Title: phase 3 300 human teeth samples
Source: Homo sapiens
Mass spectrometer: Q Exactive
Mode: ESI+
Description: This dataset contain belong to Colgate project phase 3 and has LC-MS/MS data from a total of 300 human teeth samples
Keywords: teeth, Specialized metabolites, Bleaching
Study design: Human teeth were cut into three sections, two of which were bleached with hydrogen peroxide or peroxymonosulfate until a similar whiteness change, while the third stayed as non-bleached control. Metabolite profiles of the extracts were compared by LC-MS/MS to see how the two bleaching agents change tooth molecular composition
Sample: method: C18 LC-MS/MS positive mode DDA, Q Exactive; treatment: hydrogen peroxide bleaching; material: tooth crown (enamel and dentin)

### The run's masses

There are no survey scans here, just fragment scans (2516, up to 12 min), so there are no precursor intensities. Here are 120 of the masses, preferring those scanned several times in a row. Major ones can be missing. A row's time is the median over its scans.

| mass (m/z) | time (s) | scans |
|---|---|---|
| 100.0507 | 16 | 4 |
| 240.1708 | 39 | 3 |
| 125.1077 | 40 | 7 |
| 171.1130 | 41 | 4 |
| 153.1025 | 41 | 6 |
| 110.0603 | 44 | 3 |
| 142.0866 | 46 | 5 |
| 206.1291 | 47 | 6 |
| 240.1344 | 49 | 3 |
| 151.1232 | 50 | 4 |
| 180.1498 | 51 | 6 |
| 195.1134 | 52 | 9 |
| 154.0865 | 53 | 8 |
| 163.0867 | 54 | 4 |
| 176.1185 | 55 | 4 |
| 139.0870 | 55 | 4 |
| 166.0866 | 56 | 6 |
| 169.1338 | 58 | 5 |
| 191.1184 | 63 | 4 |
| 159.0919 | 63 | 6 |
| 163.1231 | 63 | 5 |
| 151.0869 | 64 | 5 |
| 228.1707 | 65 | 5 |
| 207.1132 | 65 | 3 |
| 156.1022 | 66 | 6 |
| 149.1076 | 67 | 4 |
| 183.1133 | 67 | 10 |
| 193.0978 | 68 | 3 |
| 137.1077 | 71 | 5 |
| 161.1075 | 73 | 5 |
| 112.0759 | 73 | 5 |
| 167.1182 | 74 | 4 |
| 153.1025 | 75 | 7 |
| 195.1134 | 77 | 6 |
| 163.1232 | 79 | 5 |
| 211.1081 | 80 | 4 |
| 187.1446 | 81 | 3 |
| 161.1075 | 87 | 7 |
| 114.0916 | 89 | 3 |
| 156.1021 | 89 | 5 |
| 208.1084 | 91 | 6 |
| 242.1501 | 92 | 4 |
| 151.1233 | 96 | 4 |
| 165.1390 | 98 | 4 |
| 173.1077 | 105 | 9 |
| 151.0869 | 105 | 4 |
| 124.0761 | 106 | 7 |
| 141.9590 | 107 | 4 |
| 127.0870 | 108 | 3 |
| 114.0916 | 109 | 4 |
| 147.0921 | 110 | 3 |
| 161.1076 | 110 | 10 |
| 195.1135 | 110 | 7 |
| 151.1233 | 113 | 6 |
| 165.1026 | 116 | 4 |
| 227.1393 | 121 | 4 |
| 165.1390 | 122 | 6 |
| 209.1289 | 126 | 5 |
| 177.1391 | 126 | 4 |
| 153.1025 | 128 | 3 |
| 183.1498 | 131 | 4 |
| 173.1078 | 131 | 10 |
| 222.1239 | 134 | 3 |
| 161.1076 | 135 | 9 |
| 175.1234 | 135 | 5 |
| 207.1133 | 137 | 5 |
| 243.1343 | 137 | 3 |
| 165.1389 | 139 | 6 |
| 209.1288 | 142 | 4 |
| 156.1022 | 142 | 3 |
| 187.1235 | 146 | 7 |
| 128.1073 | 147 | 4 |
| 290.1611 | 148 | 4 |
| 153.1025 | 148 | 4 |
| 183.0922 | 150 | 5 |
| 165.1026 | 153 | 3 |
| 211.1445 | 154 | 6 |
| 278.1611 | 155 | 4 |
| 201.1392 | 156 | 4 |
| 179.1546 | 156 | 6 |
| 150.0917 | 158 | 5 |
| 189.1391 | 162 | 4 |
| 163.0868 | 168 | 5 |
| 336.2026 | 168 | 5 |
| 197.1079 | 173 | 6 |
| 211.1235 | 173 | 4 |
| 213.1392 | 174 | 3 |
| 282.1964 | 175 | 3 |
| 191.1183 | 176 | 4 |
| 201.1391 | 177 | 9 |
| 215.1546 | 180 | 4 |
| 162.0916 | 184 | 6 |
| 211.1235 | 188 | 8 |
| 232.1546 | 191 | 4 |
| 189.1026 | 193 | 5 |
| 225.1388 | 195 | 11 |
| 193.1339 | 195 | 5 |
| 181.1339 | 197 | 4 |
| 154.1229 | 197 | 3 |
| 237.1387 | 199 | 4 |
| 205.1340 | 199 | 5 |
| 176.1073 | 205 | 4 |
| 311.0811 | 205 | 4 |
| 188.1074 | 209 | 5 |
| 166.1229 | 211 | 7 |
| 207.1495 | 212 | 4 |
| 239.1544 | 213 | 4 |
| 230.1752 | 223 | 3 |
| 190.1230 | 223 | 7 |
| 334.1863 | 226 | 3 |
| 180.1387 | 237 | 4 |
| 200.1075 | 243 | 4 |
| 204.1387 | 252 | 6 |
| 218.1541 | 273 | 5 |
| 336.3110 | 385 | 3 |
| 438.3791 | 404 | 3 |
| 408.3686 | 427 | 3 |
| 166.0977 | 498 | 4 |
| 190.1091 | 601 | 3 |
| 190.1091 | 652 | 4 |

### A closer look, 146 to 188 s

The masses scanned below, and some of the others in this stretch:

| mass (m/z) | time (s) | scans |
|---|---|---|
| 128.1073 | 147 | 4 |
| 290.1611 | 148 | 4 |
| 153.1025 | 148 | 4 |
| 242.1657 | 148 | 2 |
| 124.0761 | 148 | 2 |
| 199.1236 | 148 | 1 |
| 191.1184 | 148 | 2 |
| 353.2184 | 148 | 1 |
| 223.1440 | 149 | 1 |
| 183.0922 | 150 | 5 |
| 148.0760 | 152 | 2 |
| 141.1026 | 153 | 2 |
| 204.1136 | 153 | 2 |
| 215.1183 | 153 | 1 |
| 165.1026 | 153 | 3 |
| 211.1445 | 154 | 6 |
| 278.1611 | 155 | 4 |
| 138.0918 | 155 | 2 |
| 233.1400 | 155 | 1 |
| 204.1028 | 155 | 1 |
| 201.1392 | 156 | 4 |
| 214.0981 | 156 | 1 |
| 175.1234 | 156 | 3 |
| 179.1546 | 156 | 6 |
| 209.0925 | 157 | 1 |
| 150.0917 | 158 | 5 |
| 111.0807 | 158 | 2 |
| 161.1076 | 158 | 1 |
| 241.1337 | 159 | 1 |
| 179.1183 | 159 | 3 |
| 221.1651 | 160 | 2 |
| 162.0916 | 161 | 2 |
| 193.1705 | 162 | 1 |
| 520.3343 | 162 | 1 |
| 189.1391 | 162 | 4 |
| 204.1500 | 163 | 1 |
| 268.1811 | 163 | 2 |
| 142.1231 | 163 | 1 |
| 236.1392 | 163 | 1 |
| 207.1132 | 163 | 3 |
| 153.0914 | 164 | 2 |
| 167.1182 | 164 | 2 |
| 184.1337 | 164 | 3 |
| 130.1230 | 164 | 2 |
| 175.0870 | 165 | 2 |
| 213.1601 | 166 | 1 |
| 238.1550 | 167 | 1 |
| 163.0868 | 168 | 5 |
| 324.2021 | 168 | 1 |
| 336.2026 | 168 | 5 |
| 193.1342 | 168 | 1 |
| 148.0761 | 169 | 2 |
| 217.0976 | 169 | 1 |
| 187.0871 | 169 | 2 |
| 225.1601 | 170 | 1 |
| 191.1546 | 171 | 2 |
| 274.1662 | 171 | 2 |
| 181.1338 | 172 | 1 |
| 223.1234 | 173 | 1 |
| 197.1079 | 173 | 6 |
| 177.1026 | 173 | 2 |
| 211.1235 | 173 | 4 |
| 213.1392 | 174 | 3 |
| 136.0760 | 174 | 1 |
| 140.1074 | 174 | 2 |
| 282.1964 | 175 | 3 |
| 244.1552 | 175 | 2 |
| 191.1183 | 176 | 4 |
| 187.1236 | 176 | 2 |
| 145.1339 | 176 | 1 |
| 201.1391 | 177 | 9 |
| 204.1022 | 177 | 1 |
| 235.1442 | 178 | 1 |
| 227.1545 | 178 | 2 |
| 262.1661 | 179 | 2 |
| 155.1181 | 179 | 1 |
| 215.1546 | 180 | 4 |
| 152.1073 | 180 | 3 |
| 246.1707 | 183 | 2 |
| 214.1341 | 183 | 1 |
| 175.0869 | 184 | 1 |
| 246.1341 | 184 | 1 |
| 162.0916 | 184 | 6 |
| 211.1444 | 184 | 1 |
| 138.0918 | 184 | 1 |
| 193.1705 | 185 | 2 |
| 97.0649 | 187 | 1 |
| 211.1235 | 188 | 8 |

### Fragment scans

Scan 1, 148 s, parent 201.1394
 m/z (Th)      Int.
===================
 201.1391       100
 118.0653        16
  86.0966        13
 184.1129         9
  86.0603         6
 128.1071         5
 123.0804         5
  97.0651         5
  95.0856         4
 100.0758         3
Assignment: Ion formula probably C13H17N2+. A better scan would help confirm this.
Peak formulas, by exact mass: 86.0966 C5H12N+ (C8H5N lost) | 95.0856 C7H11+ (C6H6N2 lost) | 118.0653 C8H8N+ (C5H9N lost) | 184.1129 C13H14N+ (NH3 lost) | 201.1391 precursor

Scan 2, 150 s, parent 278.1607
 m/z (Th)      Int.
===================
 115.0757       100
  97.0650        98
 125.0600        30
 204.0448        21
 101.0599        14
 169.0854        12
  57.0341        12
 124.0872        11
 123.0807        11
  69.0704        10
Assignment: Ion C12H24NO6+, likely [M+NH4]+ of C12H20O6; structure open.
Peak formulas, by exact mass: 57.0341 C3H5O+ | 69.0704 C5H9+ | 97.0650 C6H9O+ (C6H15NO5 lost) | 101.0599 C5H9O2+ (C7H15NO4 lost) | 115.0757 C6H11O2+ (C6H13NO4 lost) | 123.0807 C8H11O+ | 125.0600 C7H9O2+ | 169.0854 C9H13O3+

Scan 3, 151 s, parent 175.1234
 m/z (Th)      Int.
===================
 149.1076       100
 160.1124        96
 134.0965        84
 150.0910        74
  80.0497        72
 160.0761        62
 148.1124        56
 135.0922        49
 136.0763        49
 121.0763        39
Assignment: Ion formula C11H15N2+; adduct and structure open.
Peak formulas, by exact mass: 80.0497 C5H6N+ (C6H9N lost) | 121.0763 C7H9N2+ (C4H6 lost) | 134.0965 C9H12N+ (C2H3N lost) | 135.0922 C8H11N2+ (C3H4 lost) | 148.1124 C10H14N+ (HCN lost) | 149.1076 C9H13N2+ (C2H2 lost)

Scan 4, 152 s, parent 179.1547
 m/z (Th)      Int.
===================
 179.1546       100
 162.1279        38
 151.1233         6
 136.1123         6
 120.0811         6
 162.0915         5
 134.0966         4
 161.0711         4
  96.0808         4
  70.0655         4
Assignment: Ion C11H19N2+, likely [M+H]+ of C11H18N2; structure open.
Peak formulas, by exact mass: 70.0655 C4H8N+ (C7H11N lost) | 96.0808 C6H10N+ (C5H9N lost) | 120.0811 C8H10N+ (C3H9N lost) | 134.0966 C9H12N+ (C2H7N lost) | 136.1123 C9H14N+ (C2H5N lost) | 151.1233 C9H15N2+ (C2H4 lost) | 162.1279 C11H16N+ (NH3 lost) | 179.1546 precursor

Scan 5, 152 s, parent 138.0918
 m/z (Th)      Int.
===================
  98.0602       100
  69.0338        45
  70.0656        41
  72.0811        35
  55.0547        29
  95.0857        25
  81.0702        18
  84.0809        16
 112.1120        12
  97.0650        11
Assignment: Ion formula C8H12NO+; adduct and structure open.
Peak formulas, by exact mass: 55.0547 C4H7+ (C4H5NO lost) | 69.0338 C4H5O+ (C4H7N lost) | 70.0656 C4H8N+ (C4H4O lost) | 72.0811 C4H10N+ (C4H2O lost) | 81.0702 C6H9+ (C2H3NO lost) | 84.0809 C5H10N+ (C3H2O lost) | 95.0857 C7H11+ (HNCO lost) | 97.0650 C6H9O+ (C2H3N lost) | 98.0602 C5H8NO+ (C3H4 lost)

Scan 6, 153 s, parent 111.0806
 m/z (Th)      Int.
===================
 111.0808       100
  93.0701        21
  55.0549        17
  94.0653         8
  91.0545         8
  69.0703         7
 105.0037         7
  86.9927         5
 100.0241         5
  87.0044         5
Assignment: Losses from the precursor: H2O to 93.0701, C2H2O to 69.0703. Low-mass fragments fit 93.0701 C7H9+, 69.0703 C5H9+, 55.0549 C4H7+. No confident formula. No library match.

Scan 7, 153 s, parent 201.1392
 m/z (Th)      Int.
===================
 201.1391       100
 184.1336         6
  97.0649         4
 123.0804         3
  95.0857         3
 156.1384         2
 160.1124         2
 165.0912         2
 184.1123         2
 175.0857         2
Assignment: Ion formula probably C13H17N2+. A better scan would help confirm this.

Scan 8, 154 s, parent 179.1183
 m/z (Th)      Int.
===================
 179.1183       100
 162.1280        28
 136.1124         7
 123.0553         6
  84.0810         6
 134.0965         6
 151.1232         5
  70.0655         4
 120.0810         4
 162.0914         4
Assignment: Ion formula C10H15N2O+; adduct and structure open. Possibly formed in the source.
Peak formulas, by exact mass: 70.0655 C4H8N+ (C6H7NO lost) | 84.0810 C5H10N+ (C5H5NO lost) | 120.0810 C8H10N+ (C2H5NO lost) | 123.0553 C6H7N2O+ (C4H8 lost) | 134.0965 C9H12N+ (CH3NO lost) | 136.1124 C9H14N+ (HNCO lost) | 151.1232 C9H15N2+ (CO lost) | 162.0914 C10H12NO+ (NH3 lost) | 179.1183 precursor

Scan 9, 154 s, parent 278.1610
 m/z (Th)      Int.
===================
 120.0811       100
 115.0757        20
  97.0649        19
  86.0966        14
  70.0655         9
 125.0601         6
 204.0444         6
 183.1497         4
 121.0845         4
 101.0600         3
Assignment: Ion formula probably C12H24NO6+. A better scan would help confirm this.
Peak formulas, by exact mass: 97.0649 C6H9O+ (C6H15NO5 lost) | 115.0757 C6H11O2+ (C6H13NO4 lost) | 125.0601 C7H9O2+

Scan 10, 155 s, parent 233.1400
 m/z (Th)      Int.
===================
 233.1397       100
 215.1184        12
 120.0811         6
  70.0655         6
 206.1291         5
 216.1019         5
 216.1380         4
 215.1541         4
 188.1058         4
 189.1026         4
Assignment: Losses from the precursor: HCN to 206.1291. Low-mass fragments fit 120.0811 C8H10N+, 70.0655 C4H8N+. Commonly read as 120.0811 (phenylalanine immonium), 70.0655 (proline immonium), though other structures fit. No confident formula. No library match.

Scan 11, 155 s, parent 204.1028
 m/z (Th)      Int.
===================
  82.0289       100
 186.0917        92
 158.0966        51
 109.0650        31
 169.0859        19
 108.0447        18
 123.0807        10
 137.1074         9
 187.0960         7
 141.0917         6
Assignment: Ion formula C12H14NO2+; adduct and structure open.
Peak formulas, by exact mass: 82.0289 C4H4NO+ (C8H10O lost) | 108.0447 C6H6NO+ (C6H8O lost) | 109.0650 C7H9O+ (C5H5NO lost) | 123.0807 C8H11O+ (C4H3NO lost) | 158.0966 C11H12N+ (CH2O2 lost) | 186.0917 C12H12NO+ (H2O lost)

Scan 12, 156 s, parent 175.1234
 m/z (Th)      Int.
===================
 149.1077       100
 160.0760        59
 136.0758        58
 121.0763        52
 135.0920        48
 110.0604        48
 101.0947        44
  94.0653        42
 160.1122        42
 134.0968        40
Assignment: Ion formula C11H15N2+; adduct and structure open.
Peak formulas, by exact mass: 94.0653 C6H8N+ (C5H7N lost) | 121.0763 C7H9N2+ (C4H6 lost) | 134.0968 C9H12N+ (C2H3N lost) | 135.0920 C8H11N2+ (C3H4 lost) | 149.1077 C9H13N2+ (C2H2 lost)

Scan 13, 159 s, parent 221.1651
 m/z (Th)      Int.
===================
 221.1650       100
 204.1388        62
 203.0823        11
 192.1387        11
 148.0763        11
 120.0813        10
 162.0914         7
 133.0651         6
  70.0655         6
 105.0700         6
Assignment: Ion C13H21N2O+, likely [M+H]+ of C13H20N2O; structure open.
Peak formulas, by exact mass: 70.0655 C4H8N+ (C9H13NO lost) | 105.0700 C8H9+ (C5H12N2O lost) | 120.0813 C8H10N+ (C5H11NO lost) | 133.0651 C9H9O+ (C4H12N2 lost) | 148.0763 C9H10NO+ (C4H11N lost) | 162.0914 C10H12NO+ (C3H9N lost) | 192.1387 C12H18NO+ (CH3N lost) | 204.1388 C13H18NO+ (NH3 lost) | 221.1650 precursor

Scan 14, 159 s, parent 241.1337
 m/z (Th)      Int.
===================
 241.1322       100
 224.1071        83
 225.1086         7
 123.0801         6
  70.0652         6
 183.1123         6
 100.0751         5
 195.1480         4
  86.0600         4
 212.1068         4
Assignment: Losses from the precursor: NH3 to 224.1071. Candidate ion formulas, none certain: C15H17N2O+, score 0.94. Top candidate: [M+H]+ of C15H16N2O. Under C15H17N2O+: fragment formulas: 224.1071 C15H14NO+, 212.1068 C14H14NO+, 123.0801 C8H11O+, 100.0751 C5H10NO+, 86.0600 C4H8NO+, 70.0652 C4H8N+. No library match.

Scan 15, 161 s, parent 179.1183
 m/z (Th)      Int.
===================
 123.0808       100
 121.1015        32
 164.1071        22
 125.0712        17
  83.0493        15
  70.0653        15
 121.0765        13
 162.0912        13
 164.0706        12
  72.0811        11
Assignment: Ion formula C10H15N2O+; adduct and structure open.
Peak formulas, by exact mass: 70.0653 C4H8N+ (C6H7NO lost) | 72.0811 C4H10N+ (C6H5NO lost) | 83.0493 C5H7O+ (C5H8N2 lost) | 121.0765 C7H9N2+ (C3H6O lost) | 121.1015 C9H13+ (CH2N2O lost) | 123.0808 C8H11O+ (C2H4N2 lost) | 125.0712 C6H9N2O+ (C4H6 lost) | 162.0912 C10H12NO+ (NH3 lost)

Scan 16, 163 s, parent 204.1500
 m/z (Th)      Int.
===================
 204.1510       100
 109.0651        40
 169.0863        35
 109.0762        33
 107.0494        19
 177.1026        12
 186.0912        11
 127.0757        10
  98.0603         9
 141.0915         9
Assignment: Low-mass fragments fit 109.0762 C6H9N2+. No confident formula. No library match.

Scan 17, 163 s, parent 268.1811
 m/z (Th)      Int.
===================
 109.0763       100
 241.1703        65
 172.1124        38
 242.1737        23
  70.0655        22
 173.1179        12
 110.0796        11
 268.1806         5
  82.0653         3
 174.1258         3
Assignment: Ion formula C17H22N3+; adduct and structure open.
Peak formulas, by exact mass: 70.0655 C4H8N+ (C13H14N2 lost) | 109.0763 C6H9N2+ (C11H13N lost) | 172.1124 C12H14N+ (C5H8N2 lost) | 241.1703 C16H21N2+ (HCN lost) | 268.1806 precursor

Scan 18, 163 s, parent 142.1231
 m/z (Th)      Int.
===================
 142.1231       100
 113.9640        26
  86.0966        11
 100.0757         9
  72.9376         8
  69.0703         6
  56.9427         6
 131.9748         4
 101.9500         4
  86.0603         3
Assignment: Ion formula C8H16NO+; adduct and structure open.

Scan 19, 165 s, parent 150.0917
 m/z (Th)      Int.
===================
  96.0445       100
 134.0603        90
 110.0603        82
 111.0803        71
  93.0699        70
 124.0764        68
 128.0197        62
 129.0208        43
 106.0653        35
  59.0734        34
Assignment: Ion formula C9H12NO+; adduct and structure open.
Peak formulas, by exact mass: 93.0699 C7H9+ (C2H3NO lost) | 96.0445 C5H6NO+ (C4H6 lost) | 106.0653 C7H8N+ (C2H4O lost) | 110.0603 C6H8NO+ (C3H4 lost) | 111.0803 C7H11O+ (C2HN lost) | 124.0764 C7H10NO+ (C2H2 lost) | 134.0603 C8H8NO+ (CH4 lost)

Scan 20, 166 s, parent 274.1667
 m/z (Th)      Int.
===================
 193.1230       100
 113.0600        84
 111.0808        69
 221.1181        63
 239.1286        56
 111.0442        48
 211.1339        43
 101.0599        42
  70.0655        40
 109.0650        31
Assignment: Ion formula C13H24NO5+; adduct and structure open.
Peak formulas, by exact mass: 101.0599 C5H9O2+ (C8H15NO3 lost) | 109.0650 C7H9O+ (C6H15NO4 lost) | 111.0442 C6H7O2+ (C7H17NO3 lost) | 111.0808 C7H11O+ (C6H13NO4 lost) | 113.0600 C6H9O2+ (C7H15NO3 lost) | 193.1230 C12H17O2+ | 211.1339 C12H19O3+ (CH5NO2 lost) | 221.1181 C13H17O3+ (2 H2O + NH3 lost) | 239.1286 C13H19O4+ (H2O + NH3 lost)

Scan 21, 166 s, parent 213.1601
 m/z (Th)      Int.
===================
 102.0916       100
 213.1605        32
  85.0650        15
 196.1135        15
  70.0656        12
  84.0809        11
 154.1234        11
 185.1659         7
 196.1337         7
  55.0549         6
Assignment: Ion formula C11H21N2O2+; adduct and structure open.
Peak formulas, by exact mass: 55.0549 C4H7+ (C7H14N2O2 lost) | 70.0656 C4H8N+ (C7H13NO2 lost) | 84.0809 C5H10N+ (C6H11NO2 lost) | 85.0650 C5H9O+ (C6H12N2O lost) | 102.0916 C5H12NO+ (C6H9NO lost) | 154.1234 C9H16NO+ (C2H5NO lost) | 185.1659 C10H21N2O+ (CO lost) | 196.1337 C11H18NO2+ (NH3 lost) | 213.1605 precursor

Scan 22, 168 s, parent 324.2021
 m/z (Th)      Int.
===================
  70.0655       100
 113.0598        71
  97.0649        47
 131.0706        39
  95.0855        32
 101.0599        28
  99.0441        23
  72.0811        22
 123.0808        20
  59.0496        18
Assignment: Ion formula C14H30NO7+; adduct and structure open.
Peak formulas, by exact mass: 59.0496 C3H7O+ | 95.0855 C7H11+ | 97.0649 C6H9O+ | 99.0441 C5H7O2+ | 101.0599 C5H9O2+ | 113.0598 C6H9O2+ | 123.0808 C8H11O+ | 131.0706 C6H11O3+ (C8H19NO4 lost)

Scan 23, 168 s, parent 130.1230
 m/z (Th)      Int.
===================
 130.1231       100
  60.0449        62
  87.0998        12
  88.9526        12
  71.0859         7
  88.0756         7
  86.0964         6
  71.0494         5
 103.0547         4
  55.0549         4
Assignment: Ion C7H16NO+, likely [M+H]+ of C7H15NO; structure open.
Peak formulas, by exact mass: 55.0549 C4H7+ (C3H9NO lost) | 60.0449 C2H6NO+ (C5H10 lost) | 71.0494 C4H7O+ (C3H9N lost) | 71.0859 C5H11+ (C2H5NO lost) | 86.0964 C5H12N+ (C2H4O lost) | 88.0756 C4H10NO+ (C3H6 lost) | 130.1231 precursor
Ranked candidates for C7H15NO [M+H]+: N-pentylacetamide, CCCCCNC(C)=O, p=0.07 | N-(3-Methylbutyl)acetamide, CC(=O)NCCC(C)C, p=0.04 | none of these, p=0.89

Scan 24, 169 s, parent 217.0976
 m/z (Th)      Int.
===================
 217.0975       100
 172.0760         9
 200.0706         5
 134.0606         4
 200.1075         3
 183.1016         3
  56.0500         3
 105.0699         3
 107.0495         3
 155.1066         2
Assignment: Ion C12H13N2O2+, likely [M+H]+ of C12H12N2O2; structure open.
Peak formulas, by exact mass: 56.0500 C3H6N+ (C9H7NO2 lost) | 105.0699 C8H9+ (C4H4N2O2 lost) | 107.0495 C7H7O+ (C5H6N2O lost) | 134.0606 C8H8NO+ (C4H5NO lost) | 172.0760 C11H10NO+ (CH3NO lost) | 200.0706 C12H10NO2+ (NH3 lost) | 217.0975 precursor

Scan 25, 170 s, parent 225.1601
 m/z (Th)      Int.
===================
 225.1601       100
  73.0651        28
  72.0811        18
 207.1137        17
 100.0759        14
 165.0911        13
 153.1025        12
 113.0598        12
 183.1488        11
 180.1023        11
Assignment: Ion C12H21N2O2+, likely [M+H]+ of C12H20N2O2; structure open.
Peak formulas, by exact mass: 72.0811 C4H10N+ (C8H11NO2 lost) | 73.0651 C4H9O+ (C8H12N2O lost) | 100.0759 C5H10NO+ (C7H11NO lost) | 113.0598 C6H9O2+ (C6H12N2 lost) | 153.1025 C8H13N2O+ (C4H8O lost) | 165.0911 C10H13O2+ (C2H8N2 lost) | 180.1023 C10H14NO2+ (C2H7N lost) | 183.1488 C10H19N2O+ (C2H2O lost) | 225.1601 precursor

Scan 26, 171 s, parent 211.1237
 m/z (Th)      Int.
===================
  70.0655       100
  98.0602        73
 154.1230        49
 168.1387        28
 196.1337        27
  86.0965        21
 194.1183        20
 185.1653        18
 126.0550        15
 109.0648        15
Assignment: Low-mass fragments fit 86.0965 C5H12N+. Commonly read as 86.0965 (leucine or isoleucine immonium), though other structures fit. No confident formula. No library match.

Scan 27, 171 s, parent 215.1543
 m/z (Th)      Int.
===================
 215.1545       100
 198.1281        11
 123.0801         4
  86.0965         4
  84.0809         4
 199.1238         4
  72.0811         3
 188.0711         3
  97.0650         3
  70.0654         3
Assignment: Ion formula probably C14H19N2+.
Peak formulas, by exact mass: 70.0654 C4H8N+ (C10H11N lost) | 72.0811 C4H10N+ (C10H9N lost) | 84.0809 C5H10N+ (C9H9N lost) | 86.0965 C5H12N+ (C9H7N lost) | 198.1281 C14H16N+ (NH3 lost) | 199.1238 C13H15N2+ (CH4 lost) | 215.1545 precursor

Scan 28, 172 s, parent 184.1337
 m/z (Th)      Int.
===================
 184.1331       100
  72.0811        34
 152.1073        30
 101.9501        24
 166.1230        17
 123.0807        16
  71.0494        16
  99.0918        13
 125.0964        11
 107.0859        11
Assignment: Ion formula C10H18NO2+; adduct and structure open.
Peak formulas, by exact mass: 71.0494 C4H7O+ (C6H11NO lost) | 72.0811 C4H10N+ (C6H8O2 lost) | 107.0859 C8H11+ (C2H7NO2 lost) | 123.0807 C8H11O+ (C2H7NO lost) | 125.0964 C8H13O+ (C2H5NO lost) | 152.1073 C9H14NO+ (CH4O lost) | 166.1230 C10H16NO+ (H2O lost) | 184.1331 precursor

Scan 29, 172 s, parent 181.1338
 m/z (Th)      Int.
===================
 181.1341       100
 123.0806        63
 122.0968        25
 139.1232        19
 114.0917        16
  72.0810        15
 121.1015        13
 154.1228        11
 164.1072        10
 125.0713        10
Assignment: Ion formula C10H17N2O+; adduct and structure open.
Peak formulas, by exact mass: 72.0810 C4H10N+ (C6H7NO lost) | 114.0917 C6H12NO+ (C4H5N lost) | 121.1015 C9H13+ (CH4N2O lost) | 122.0968 C8H12N+ (C2H5NO lost) | 123.0806 C8H11O+ (C2H6N2 lost) | 125.0713 C6H9N2O+ (C4H8 lost) | 139.1232 C8H15N2+ (C2H2O lost) | 154.1228 C9H16NO+ (HCN lost) | 164.1072 C10H14NO+ (NH3 lost) | 181.1341 precursor

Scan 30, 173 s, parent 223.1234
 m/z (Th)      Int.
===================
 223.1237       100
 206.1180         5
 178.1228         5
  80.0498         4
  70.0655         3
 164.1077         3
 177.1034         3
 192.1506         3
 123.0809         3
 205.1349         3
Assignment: Ion formula probably C15H15N2+. This ion alone may not settle the call.

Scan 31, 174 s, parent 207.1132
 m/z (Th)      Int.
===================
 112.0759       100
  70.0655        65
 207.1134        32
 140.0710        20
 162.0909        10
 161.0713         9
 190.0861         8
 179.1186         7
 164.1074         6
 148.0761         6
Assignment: Ion formula C11H15N2O2+; adduct and structure open.
Peak formulas, by exact mass: 70.0655 C4H8N+ (C7H7NO2 lost) | 112.0759 C6H10NO+ (C5H5NO lost) | 140.0710 C7H10NO2+ (C4H5N lost) | 148.0761 C9H10NO+ (C2H5NO lost) | 161.0713 C9H9N2O+ (C2H6O lost) | 162.0909 C10H12NO+ (CH3NO lost) | 164.1074 C10H14NO+ (HNCO lost) | 179.1186 C10H15N2O+ (CO lost) | 190.0861 C11H12NO2+ (NH3 lost) | 207.1134 precursor

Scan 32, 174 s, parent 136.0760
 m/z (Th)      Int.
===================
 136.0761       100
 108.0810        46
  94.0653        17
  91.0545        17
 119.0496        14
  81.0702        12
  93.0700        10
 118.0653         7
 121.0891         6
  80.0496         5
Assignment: Ion formula C8H10NO+; adduct and structure open.
Peak formulas, by exact mass: 80.0496 C5H6N+ (C3H4O lost) | 81.0702 C6H9+ (C2HNO lost) | 91.0545 C7H7+ (CH3NO lost) | 93.0700 C7H9+ (HNCO lost) | 94.0653 C6H8N+ (C2H2O lost) | 108.0810 C7H10N+ (CO lost) | 118.0653 C8H8N+ (H2O lost) | 119.0496 C8H7O+ (NH3 lost) | 136.0761 precursor

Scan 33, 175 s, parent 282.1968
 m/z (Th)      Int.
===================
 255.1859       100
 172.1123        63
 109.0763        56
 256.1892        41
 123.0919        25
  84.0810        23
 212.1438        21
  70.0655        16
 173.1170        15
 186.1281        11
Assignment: Ion formula C18H24N3+; adduct and structure open.
Peak formulas, by exact mass: 70.0655 C4H8N+ | 84.0810 C5H10N+ (C13H14N2 lost) | 109.0763 C6H9N2+ (C12H15N lost) | 123.0919 C7H11N2+ (C11H13N lost) | 172.1123 C12H14N+ (C6H10N2 lost) | 186.1281 C13H16N+ (C5H8N2 lost) | 212.1438 C15H18N+ (C3H6N2 lost) | 255.1859 C17H23N2+ (HCN lost)

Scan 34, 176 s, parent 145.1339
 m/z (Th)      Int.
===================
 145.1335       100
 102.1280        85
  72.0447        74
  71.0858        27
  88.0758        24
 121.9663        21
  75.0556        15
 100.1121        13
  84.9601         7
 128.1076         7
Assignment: Ion formula C7H17N2O+; adduct and structure open. Likely class: Organic carbonic acids and derivatives.
Peak formulas, by exact mass: 71.0858 C5H11+ (C2H6N2O lost) | 72.0447 C3H6NO+ (C4H11N lost) | 75.0556 C2H7N2O+ (C5H10 lost) | 88.0758 C4H10NO+ (C3H7N lost) | 100.1121 C6H14N+ (CH3NO lost) | 102.1280 C6H16N+ (HNCO lost) | 128.1076 C7H14NO+ (NH3 lost) | 145.1335 precursor

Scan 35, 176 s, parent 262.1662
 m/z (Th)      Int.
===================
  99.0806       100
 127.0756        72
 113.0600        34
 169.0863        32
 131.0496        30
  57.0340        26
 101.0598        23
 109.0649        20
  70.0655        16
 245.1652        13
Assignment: Ion C12H24NO5+, likely [M+NH4]+ of C12H20O5; structure open.
Peak formulas, by exact mass: 57.0340 C3H5O+ | 99.0806 C6H11O+ (C6H13NO4 lost) | 101.0598 C5H9O2+ (C7H15NO3 lost) | 109.0649 C7H9O+ | 113.0600 C6H9O2+ (C6H15NO3 lost) | 127.0756 C7H11O2+ (C5H13NO3 lost) | 131.0496 C9H7O+ | 169.0863 C9H13O3+

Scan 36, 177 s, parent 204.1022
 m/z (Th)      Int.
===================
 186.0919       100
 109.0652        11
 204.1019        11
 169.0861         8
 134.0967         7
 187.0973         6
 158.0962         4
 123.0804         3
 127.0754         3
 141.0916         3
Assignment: Ion C12H14NO2+, likely [M+H]+ of C12H13NO2; structure open.
Peak formulas, by exact mass: 109.0652 C7H9O+ (C5H5NO lost) | 134.0967 C9H12N+ (C3H2O2 lost) | 158.0962 C11H12N+ (CH2O2 lost) | 186.0919 C12H12NO+ (H2O lost) | 204.1019 precursor
Ranked candidates for C12H13NO2 [M+H]+: 3-[(phenylamino)methylidene]pentane-2,4-dione, CC(=O)C(=CNc1ccccc1)C(C)=O, p=0.25 | none of these, p=0.75

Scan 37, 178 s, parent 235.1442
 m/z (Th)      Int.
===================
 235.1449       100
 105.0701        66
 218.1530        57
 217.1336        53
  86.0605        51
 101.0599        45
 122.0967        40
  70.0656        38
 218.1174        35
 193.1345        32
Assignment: Ion C13H19N2O2+, likely [M+H]+ of C13H18N2O2; structure open.
Peak formulas, by exact mass: 70.0656 C4H8N+ (C9H11NO2 lost) | 86.0605 C4H8NO+ (C9H11NO lost) | 101.0599 C5H9O2+ (C8H10N2 lost) | 105.0701 C8H9+ (C5H10N2O2 lost) | 122.0967 C8H12N+ (C5H7NO2 lost) | 193.1345 C11H17N2O+ (C2H2O lost) | 217.1336 C13H17N2O+ (H2O lost) | 218.1174 C13H16NO2+ (NH3 lost) | 235.1449 precursor

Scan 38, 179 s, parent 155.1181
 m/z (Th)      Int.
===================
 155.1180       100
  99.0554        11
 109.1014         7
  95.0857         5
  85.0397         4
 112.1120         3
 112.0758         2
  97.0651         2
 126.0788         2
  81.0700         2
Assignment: Ion formula C8H15N2O+; adduct and structure open.
Peak formulas, by exact mass: 81.0700 C6H9+ (C2H6N2O lost) | 85.0397 C3H5N2O+ (C5H10 lost) | 95.0857 C7H11+ (CH4N2O lost) | 97.0651 C6H9O+ (C2H6N2 lost) | 99.0554 C4H7N2O+ (C4H8 lost) | 112.0758 C6H10NO+ (C2H5N lost) | 112.1120 C7H14N+ (HNCO lost) | 155.1180 precursor

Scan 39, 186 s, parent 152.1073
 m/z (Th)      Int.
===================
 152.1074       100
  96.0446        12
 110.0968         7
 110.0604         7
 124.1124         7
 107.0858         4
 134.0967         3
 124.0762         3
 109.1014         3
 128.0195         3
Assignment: Ion formula C9H14NO+; adduct and structure open.
Peak formulas, by exact mass: 96.0446 C5H6NO+ (C4H8 lost) | 107.0858 C8H11+ (CH3NO lost) | 109.1014 C8H13+ (HNCO lost) | 110.0604 C6H8NO+ (C3H6 lost) | 110.0968 C7H12N+ (C2H2O lost) | 124.0762 C7H10NO+ (C2H4 lost) | 124.1124 C8H14N+ (CO lost) | 134.0967 C9H12N+ (H2O lost) | 152.1074 precursor

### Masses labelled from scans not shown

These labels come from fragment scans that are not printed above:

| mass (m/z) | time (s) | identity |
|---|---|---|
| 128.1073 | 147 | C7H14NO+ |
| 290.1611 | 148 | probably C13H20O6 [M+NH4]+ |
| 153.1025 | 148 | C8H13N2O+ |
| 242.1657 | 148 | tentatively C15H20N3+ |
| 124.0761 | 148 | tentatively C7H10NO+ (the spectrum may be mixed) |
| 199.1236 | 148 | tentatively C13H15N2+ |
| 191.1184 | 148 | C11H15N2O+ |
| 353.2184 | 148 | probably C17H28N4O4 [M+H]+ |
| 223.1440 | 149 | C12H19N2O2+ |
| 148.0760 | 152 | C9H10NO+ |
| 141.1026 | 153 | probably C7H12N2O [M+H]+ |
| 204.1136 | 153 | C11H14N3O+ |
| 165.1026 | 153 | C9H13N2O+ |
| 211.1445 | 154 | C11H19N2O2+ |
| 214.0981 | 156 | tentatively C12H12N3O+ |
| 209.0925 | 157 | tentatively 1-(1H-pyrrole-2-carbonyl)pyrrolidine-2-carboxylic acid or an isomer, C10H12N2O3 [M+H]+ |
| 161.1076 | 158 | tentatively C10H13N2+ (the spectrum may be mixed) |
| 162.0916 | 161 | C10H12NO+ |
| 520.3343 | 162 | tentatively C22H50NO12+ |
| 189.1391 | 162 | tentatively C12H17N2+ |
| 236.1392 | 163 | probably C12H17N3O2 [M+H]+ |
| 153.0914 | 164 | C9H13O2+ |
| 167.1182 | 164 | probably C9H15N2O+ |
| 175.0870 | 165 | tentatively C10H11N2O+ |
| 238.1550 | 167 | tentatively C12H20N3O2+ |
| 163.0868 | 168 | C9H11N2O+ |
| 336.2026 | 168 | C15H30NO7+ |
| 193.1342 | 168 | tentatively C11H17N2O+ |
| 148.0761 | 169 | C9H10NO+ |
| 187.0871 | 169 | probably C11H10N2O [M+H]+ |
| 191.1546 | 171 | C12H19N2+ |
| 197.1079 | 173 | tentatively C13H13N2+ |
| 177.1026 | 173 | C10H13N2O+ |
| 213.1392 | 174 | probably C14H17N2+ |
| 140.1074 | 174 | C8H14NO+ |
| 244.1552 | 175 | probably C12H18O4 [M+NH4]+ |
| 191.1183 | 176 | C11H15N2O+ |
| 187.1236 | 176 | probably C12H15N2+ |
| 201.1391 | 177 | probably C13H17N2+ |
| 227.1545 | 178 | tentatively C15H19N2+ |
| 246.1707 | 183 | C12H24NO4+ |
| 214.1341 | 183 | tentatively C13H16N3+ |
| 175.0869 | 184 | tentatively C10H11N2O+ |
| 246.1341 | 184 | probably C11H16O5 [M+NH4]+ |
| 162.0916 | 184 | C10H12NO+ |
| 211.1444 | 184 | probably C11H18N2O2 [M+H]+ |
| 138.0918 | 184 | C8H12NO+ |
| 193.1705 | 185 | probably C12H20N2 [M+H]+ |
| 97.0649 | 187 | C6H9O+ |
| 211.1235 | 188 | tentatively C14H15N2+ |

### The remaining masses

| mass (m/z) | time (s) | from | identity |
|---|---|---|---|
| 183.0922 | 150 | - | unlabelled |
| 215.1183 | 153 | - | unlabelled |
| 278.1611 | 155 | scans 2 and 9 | probably C12H20O6 [M+NH4]+ |
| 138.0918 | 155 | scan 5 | C8H12NO+ |
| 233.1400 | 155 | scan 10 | unlabelled |
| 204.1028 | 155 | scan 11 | C12H14NO2+ |
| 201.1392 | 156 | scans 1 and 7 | tentatively C13H17N2+ |
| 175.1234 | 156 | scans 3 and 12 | C11H15N2+ |
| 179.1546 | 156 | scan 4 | probably C11H18N2 [M+H]+ |
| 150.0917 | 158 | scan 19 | C9H12NO+ |
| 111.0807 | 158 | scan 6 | unlabelled |
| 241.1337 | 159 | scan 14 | unlabelled |
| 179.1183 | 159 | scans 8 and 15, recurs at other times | C10H15N2O+ (perhaps background, or a peak's tail) |
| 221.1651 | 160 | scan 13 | probably C13H20N2O [M+H]+ |
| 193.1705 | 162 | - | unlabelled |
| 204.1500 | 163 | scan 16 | unlabelled |
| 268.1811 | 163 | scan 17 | C17H22N3+ |
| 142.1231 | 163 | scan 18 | probably C8H16NO+ |
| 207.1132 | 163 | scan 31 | C11H15N2O2+ |
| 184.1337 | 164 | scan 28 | C10H18NO2+ |
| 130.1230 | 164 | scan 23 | probably C7H15NO [M+H]+ |
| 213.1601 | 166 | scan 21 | C11H21N2O2+ |
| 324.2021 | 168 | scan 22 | C14H30NO7+ |
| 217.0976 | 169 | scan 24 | probably C12H12N2O2 [M+H]+ |
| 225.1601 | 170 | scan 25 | probably C12H20N2O2 [M+H]+ |
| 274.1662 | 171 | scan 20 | C13H24NO5+ |
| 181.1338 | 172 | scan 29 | C10H17N2O+ |
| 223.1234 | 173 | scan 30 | tentatively C15H15N2+ |
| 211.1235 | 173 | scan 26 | unlabelled |
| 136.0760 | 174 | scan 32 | C8H10NO+ |
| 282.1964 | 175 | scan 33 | C18H24N3+ |
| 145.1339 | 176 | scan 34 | C7H17N2O+ |
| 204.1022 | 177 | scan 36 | probably C12H13NO2 [M+H]+ |
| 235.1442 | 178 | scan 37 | probably C13H18N2O2 [M+H]+ |
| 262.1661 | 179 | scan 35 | probably C12H20O5 [M+NH4]+ |
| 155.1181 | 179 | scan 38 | C8H15N2O+ |
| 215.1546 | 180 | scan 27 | tentatively C14H19N2+ |
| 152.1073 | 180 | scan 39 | C9H14NO+ |